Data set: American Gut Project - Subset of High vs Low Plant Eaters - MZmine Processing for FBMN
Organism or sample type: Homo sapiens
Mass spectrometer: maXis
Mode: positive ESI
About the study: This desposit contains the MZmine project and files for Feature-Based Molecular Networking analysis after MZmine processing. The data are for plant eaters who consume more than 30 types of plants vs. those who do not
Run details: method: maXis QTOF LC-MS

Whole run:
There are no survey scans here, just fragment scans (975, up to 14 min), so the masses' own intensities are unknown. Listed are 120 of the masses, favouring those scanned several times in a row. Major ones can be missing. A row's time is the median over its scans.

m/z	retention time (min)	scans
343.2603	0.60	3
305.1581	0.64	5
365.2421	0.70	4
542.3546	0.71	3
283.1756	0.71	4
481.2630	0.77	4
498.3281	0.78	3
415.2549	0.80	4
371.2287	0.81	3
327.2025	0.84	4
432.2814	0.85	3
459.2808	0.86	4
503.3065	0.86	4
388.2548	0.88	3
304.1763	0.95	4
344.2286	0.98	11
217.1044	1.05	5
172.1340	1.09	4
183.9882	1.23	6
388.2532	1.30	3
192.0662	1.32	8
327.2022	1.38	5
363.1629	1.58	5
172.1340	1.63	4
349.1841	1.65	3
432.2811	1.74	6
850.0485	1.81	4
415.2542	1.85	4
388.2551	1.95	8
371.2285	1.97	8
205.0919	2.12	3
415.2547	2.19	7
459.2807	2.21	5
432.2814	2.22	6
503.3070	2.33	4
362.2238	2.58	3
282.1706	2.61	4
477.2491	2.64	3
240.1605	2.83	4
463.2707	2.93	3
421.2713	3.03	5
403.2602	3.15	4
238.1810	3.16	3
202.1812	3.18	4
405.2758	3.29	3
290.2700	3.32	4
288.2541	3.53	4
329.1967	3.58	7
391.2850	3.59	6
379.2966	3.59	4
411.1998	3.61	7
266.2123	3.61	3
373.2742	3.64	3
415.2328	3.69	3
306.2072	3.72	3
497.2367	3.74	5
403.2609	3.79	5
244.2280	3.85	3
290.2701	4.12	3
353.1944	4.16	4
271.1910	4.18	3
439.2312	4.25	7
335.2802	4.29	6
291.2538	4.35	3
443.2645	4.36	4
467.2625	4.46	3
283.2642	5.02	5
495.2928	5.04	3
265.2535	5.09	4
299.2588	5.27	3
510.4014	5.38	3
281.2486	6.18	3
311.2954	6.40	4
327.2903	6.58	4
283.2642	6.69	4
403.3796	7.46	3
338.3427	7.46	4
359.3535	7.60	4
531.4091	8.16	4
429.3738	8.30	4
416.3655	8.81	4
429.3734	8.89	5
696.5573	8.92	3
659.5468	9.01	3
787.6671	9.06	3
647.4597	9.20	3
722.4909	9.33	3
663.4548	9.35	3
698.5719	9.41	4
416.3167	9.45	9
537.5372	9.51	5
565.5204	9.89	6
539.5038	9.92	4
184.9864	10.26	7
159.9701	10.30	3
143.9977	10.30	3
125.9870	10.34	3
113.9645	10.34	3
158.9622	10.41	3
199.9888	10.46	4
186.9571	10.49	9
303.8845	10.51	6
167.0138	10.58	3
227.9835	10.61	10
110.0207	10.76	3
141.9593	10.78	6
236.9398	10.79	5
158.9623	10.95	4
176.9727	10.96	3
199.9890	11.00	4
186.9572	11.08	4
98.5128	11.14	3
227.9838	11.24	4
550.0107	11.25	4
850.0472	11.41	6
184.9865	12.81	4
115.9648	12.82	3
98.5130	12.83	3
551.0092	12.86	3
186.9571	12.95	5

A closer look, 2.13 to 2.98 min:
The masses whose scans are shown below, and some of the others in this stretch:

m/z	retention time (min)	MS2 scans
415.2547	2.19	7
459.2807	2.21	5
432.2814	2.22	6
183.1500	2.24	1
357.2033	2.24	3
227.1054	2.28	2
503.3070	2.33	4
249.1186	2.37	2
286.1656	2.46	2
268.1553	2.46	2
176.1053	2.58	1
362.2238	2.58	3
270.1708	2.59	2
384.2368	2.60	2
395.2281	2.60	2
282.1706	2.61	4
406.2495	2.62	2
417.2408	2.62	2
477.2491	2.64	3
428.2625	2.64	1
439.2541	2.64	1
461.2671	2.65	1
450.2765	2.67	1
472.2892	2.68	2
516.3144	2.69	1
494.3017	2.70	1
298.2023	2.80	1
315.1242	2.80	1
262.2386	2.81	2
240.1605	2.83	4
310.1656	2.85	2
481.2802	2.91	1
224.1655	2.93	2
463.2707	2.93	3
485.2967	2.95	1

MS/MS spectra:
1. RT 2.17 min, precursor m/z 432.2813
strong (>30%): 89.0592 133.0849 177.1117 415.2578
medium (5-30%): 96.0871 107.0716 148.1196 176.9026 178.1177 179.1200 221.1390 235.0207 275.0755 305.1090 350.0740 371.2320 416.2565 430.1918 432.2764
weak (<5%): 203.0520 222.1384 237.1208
[M+NH4]+ of C18H38O10; best candidate, uncertain: Nonaethylene glycol, OCCOCCOCCOCCOCCOCCOCCOCCOCCO. This ion alone may not settle the call. (p = 0.53).
Peak formulas, by exact mass: 432.2764 precursor | 221.1390 C10H21O5+ | 177.1117 C8H17O4+ | 133.0849 C6H13O3+ | 89.0592 C4H9O2+

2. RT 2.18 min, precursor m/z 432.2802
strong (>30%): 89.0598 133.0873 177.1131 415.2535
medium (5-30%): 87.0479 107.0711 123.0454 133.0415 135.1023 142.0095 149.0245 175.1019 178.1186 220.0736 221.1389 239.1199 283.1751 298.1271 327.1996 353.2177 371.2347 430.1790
Composition C18H42NO10+; not identified further. This ion alone may not settle the call. (p = 0.97).
Peak formulas, by exact mass: 415.2535 C18H39O10+ loss of NH3 | 353.2177 C16H33O8+ | 327.1996 C14H31O8+ | 283.1751 C12H27O7+ | 221.1389 C10H21O5+ | 89.0598 C4H9O2+

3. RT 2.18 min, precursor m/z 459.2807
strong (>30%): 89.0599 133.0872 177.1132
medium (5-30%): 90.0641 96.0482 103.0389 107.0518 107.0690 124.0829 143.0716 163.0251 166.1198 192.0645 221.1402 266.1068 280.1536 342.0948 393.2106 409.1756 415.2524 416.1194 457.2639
Composition C20H43O11+; not identified further.

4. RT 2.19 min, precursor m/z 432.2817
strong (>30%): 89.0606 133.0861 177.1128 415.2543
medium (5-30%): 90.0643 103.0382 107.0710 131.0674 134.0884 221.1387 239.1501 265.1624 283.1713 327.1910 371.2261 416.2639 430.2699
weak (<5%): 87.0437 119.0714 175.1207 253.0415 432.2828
Likely Nonaethylene glycol, OCCOCCOCCOCCOCCOCCOCCOCCOCCO (C18H38O10, [M+NH4]+). (p = 0.84). Likely class: Organooxygen compounds.
Possible structures for C18H38O10 [M+NH4]+ (probability): Nonaethylene glycol, OCCOCCOCCOCCOCCOCCOCCOCCOCCO: 84% | none of these: 16%
Peak formulas, by exact mass: 432.2828 precursor | 415.2543 C18H39O10+ loss of NH3 | 371.2261 C16H35O9+ (*OCCOCCOCCOCCOCCOCCOCCOCCO) | 221.1387 C10H21O5+ (*CCOCCOCCOCCOCCO) | 177.1128 C8H17O4+ (*CCOCCOCCOCCO) | 133.0861 C6H13O3+ (*CCOCCOCCO) | 107.0710 C4H11O3+ (*OCCOCCO) | 103.0382 C4H7O3+ | 87.0437 C4H7O2+

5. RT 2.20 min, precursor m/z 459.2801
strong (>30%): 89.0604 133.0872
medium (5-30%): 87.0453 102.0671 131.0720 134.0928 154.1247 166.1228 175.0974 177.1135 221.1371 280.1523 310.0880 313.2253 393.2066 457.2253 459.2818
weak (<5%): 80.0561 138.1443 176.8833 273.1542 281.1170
Composition C20H43O11+; not identified further.

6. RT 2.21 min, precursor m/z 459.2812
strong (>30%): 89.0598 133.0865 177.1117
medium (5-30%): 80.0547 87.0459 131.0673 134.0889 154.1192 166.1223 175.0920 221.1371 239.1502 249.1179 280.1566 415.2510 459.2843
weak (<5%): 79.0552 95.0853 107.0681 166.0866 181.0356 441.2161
Likely decaethylene glycol, OCCOCCOCCOCCOCCOCCOCCOCCOCCOCCO (C20H42O11, [M+H]+). (p = 0.74). Likely class: Organooxygen compounds. A better scan would help confirm this.
Possible structures for C20H42O11 [M+H]+ (probability): decaethylene glycol, OCCOCCOCCOCCOCCOCCOCCOCCOCCOCCO: 74% | none of these: 26%
Peak formulas, by exact mass: 459.2843 precursor | 415.2510 C18H39O10+ loss of C2H4O | 221.1371 C10H21O5+ (*CCOCCOCCOCCOCCO) | 177.1117 C8H17O4+ (*CCOCCOCCOCCO) | 133.0865 C6H13O3+ (*CCOCCOCCO) | 95.0853 C7H11+ | 89.0598 C4H9O2+ (*CCOCCO)

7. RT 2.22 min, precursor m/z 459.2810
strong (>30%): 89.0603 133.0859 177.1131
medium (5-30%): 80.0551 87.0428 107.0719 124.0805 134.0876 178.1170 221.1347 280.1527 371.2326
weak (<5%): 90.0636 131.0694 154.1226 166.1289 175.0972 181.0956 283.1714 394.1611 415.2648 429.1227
Likely decaethylene glycol, OCCOCCOCCOCCOCCOCCOCCOCCOCCOCCO (C20H42O11, [M+H]+). (p = 0.74). Likely class: Organooxygen compounds. A better scan would help confirm this.
Possible structures for C20H42O11 [M+H]+ (probability): decaethylene glycol, OCCOCCOCCOCCOCCOCCOCCOCCOCCOCCO: 74% | none of these: 26%
Peak formulas, by exact mass: 133.0859 C6H13O3+ (*CCOCCOCCO) | 89.0603 C4H9O2+ (*CCOCCO)

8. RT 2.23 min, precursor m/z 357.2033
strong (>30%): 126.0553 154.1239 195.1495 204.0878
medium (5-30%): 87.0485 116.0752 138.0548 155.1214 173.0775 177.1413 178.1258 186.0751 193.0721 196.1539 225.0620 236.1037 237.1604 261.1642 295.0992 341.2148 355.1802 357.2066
Neutral losses: C6H10O5 to 195.1495, C6H12O6 to 177.1413, C8H13NO5 to 154.1239. Fragments with one fitting formula: 138.0548 C7H8NO2+, 126.0553 C6H8NO2+.

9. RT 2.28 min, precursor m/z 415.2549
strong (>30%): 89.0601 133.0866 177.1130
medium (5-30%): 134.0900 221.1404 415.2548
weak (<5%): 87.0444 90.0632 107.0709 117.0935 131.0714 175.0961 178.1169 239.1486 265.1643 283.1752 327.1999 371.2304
Appears at about the same time as scan 4, and together they fit one molecule, C18H38O10, as [M+NH4]+ there and [M+H]+ here. C18H38O10, seen as [M+H]+. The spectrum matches Nonaethylene glycol, OCCOCCOCCOCCOCCOCCOCCOCCOCCO (MSI level 2). Belongs to Organic oxygen compounds > Organooxygen compounds.
Peak formulas, by exact mass: 415.2548 precursor | 327.1999 C14H31O8+ (*OCCOCCOCCOCCOCCOCCOCCO) | 283.1752 C12H27O7+ (*OCCOCCOCCOCCOCCOCCO) | 265.1643 C12H25O6+ (*CCOCCOCCOCCOCCOCCO) | 239.1486 C10H23O6+ (*OCCOCCOCCOCCOCCO) | 175.0961 C8H15O4+ | 107.0709 C4H11O3+ (*OCCOCCO) | 89.0601 C4H9O2+ (*CCOCCO) | 87.0444 C4H7O2+

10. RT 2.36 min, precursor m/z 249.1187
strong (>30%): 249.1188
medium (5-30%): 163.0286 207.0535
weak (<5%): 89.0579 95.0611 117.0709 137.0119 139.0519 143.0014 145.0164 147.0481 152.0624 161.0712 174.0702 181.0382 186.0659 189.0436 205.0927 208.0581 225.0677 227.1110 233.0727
Fragments with one fitting formula: 95.0611 C5H7N2+.

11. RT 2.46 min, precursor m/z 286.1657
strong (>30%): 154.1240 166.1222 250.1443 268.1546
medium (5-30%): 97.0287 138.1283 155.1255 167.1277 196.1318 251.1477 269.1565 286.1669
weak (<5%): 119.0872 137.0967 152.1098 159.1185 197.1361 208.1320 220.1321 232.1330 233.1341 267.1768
Ion C14H24NO5+, likely [M+H]+ of C14H23NO5; structure open. (p = 0.97).
Peak formulas, by exact mass: 286.1669 precursor | 268.1546 C14H22NO4+ loss of H2O | 250.1443 C14H20NO3+ loss of 2 H2O | 232.1330 C14H18NO2+ loss of 3 H2O | 208.1320 C12H18NO2+ loss of C2H6O3 | 196.1318 C11H18NO2+ loss of C3H6O3 | 166.1222 C10H16NO+ | 138.1283 C9H16N+ | 97.0287 C5H5O2+

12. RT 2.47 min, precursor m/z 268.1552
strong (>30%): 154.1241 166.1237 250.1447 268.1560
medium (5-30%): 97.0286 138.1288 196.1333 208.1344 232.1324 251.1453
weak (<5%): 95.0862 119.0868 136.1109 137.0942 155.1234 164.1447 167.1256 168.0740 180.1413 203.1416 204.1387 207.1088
Comes out with scan 11, and together they fit one molecule, C14H23NO5, as [M+H]+ there and [M+H-H2O]+ here. So this ion is probably C14H22NO4+.
Peak formulas, by exact mass: 268.1560 precursor | 250.1447 C14H20NO3+ loss of H2O | 232.1324 C14H18NO2+ loss of 2 H2O | 196.1333 C11H18NO2+ loss of C3H4O2 | 97.0286 C5H5O2+ | 95.0862 C7H11+

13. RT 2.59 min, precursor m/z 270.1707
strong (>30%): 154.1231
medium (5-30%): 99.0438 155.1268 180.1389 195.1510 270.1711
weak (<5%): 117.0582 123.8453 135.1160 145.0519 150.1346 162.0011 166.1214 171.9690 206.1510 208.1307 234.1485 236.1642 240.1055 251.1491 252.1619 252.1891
Ion C14H24NO4+, likely [M+H]+ of C14H23NO4; structure open. (p = 0.73).
Peak formulas, by exact mass: 270.1711 precursor | 234.1485 C14H20NO2+ loss of 2 H2O | 180.1389 C11H18NO+ loss of C3H6O3 | 154.1231 C9H16NO+ | 99.0438 C5H7O2+

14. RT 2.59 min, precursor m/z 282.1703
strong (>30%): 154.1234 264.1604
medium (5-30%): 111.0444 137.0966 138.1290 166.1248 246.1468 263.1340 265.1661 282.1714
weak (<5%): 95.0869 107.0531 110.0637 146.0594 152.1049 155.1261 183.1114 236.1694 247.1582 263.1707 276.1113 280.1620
Best ion formula, uncertain: C15H24NO4+. A better scan would help confirm this. (p = 0.84).
Possible structures for C15H23NO4 [M+H]+ (probability): ethyl 4-[bis(2-hydroxypropyl)amino]benzoate, CCOC(=O)c1ccc(N(CC(C)O)CC(C)O)cc1: 24% | Myxofacycline C, CC(C)CCCCC(=O)c1cc(CCCC(=O)O)no1: 4% | none of these: 72%
Peak formulas, by exact mass: 282.1714 precursor | 264.1604 C15H22NO3+ loss of H2O | 246.1468 C15H20NO2+ loss of 2 H2O | 137.0966 C9H13O+ | 111.0444 C6H7O2+

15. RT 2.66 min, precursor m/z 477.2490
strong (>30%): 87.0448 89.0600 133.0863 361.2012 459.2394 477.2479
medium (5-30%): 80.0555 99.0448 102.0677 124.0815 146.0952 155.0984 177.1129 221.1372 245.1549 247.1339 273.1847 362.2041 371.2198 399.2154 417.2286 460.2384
Ion C26H37O8+, likely [M+H]+ of C26H36O8; structure open. A better scan would help confirm this. (p = 0.86).
Peak formulas, by exact mass: 477.2479 precursor | 459.2394 C26H35O7+ loss of H2O | 417.2286 C24H33O6+ loss of C2H4O2 | 399.2154 C24H31O5+ loss of C2H6O3 | 371.2198 C23H31O4+ | 361.2012 C21H29O5+ | 273.1847 C18H25O2+ | 221.1372 C10H21O5+ | 133.0863 C6H13O3+ | 99.0448 C5H7O2+ | 89.0600 C4H9O2+ | 87.0448 C4H7O2+

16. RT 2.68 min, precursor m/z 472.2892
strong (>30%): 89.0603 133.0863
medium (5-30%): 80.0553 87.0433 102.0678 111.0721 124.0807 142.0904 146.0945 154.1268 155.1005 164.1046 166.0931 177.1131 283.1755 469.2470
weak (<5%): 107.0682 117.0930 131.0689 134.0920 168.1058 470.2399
Fragments with one fitting formula: 133.0863 C6H13O3+, 89.0603 C4H9O2+, 87.0433 C4H7O2+.

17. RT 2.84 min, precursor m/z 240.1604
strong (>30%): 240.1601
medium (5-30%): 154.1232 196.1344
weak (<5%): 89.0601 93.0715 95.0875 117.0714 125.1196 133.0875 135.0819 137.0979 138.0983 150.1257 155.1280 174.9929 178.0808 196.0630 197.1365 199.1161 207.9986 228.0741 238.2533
Fragments with one fitting formula: 154.1232 C9H16NO+, 89.0601 C4H9O2+.

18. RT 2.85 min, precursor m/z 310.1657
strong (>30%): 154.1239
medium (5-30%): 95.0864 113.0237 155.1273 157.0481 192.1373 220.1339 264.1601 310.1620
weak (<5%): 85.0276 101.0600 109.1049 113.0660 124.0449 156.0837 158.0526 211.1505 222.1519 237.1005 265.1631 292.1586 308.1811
Neutral losses: CH2O2 to 264.1601. Fragments with one fitting formula: 113.0237 C5H5O3+.

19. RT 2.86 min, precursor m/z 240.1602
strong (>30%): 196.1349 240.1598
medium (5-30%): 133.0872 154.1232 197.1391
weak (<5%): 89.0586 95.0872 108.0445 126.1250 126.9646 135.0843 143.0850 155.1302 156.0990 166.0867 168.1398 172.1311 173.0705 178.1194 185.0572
Fragments with one fitting formula: 166.0867 C9H12NO2+, 154.1232 C9H16NO+, 108.0445 C6H6NO+, 89.0586 C4H9O2+.

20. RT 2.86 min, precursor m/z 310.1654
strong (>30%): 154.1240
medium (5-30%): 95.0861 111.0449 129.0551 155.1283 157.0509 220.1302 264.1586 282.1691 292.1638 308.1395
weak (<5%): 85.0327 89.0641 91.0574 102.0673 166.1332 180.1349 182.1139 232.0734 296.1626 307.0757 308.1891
Fragments with one fitting formula: 129.0551 C6H9O3+, 95.0861 C7H11+.

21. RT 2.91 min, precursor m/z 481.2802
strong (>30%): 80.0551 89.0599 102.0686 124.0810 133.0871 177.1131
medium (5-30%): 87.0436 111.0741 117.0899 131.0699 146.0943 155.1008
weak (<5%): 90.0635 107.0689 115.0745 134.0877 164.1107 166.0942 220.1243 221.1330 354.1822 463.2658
Best ion formula, uncertain: C26H41O8+. A better scan would help confirm this.

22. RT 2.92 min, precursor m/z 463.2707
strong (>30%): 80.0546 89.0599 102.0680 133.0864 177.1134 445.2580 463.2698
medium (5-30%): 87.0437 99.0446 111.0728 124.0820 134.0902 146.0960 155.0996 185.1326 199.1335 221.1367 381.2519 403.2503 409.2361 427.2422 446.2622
Neutral losses: H2O to 445.2580, C2H4O2 to 403.2503. Fragments with one fitting formula: 146.0960 C10H12N+, 133.0864 C6H13O3+, 99.0446 C5H7O2+, 89.0599 C4H9O2+, 87.0437 C4H7O2+.

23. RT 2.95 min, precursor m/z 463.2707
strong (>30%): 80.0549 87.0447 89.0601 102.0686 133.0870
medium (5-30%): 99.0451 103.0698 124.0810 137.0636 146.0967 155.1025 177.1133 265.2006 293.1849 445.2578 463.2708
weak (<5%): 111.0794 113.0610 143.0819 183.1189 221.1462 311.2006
Neutral losses: H2O to 445.2578. Fragments with one fitting formula: 146.0967 C10H12N+, 89.0601 C4H9O2+, 87.0447 C4H7O2+.

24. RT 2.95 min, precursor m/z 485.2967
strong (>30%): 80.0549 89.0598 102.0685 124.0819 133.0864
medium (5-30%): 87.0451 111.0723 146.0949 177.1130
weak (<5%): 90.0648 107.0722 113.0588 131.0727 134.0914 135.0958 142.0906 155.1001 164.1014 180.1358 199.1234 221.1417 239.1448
Fragments with one fitting formula: 133.0864 C6H13O3+, 89.0598 C4H9O2+.

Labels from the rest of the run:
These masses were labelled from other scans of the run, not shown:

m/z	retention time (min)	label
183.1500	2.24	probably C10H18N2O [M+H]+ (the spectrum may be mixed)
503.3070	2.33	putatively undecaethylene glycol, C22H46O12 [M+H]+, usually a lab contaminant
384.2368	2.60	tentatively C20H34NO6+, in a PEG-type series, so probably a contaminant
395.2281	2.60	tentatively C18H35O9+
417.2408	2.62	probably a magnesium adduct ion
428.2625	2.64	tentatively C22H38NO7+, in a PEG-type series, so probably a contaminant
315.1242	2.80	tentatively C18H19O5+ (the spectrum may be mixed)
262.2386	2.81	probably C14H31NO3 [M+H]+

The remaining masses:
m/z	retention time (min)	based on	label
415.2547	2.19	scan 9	putatively Nonaethylene glycol, C18H38O10 [M+H]+, usually a lab contaminant
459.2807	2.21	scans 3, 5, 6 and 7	likely decaethylene glycol, C20H42O11 [M+H]+, usually a lab contaminant
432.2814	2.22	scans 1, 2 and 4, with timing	probably [M+NH4]+ of the molecule that gives 415.2547 (putatively Nonaethylene glycol), usually a lab contaminant
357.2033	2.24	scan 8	unlabelled
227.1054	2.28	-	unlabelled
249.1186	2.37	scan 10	unlabelled
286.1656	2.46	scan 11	probably C14H23NO5 [M+H]+
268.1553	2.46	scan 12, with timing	probably [M+H-H2O]+ of the molecule that gives 286.1656 (C14H23NO5)
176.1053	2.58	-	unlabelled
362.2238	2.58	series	probably an ethoxylated polymer, in a series 44.026 Da apart in neutral mass
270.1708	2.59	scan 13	probably C14H23NO4 [M+H]+
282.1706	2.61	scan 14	tentatively C15H24NO4+
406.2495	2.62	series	probably an ethoxylated polymer, in a series 44.026 Da apart in neutral mass
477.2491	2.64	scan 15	probably C26H36O8 [M+H]+
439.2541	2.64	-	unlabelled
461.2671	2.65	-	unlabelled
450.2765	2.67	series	probably an ethoxylated polymer, in a series 44.026 Da apart in neutral mass
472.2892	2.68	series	probably an ethoxylated polymer, in a series 44.026 Da apart in neutral mass
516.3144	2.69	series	probably an ethoxylated polymer, in a series 44.026 Da apart in neutral mass
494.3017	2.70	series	probably an ethoxylated polymer, in a series 44.026 Da apart in neutral mass
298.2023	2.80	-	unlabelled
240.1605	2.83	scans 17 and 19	unlabelled
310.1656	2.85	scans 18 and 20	unlabelled
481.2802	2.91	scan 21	tentatively C26H41O8+
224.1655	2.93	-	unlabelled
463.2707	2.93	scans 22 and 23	unlabelled
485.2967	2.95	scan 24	unlabelled

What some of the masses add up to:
- At 2.19 min, 2 masses probably come from one molecule, putatively Nonaethylene glycol (C18H38O10), usually a lab contaminant: 415.2547 [M+H]+ and 432.2814 [M+NH4]+.
- At 2.46 min, 2 masses probably come from one molecule, C14H23NO5: 286.1656 [M+H]+ and 268.1553 [M+H-H2O]+.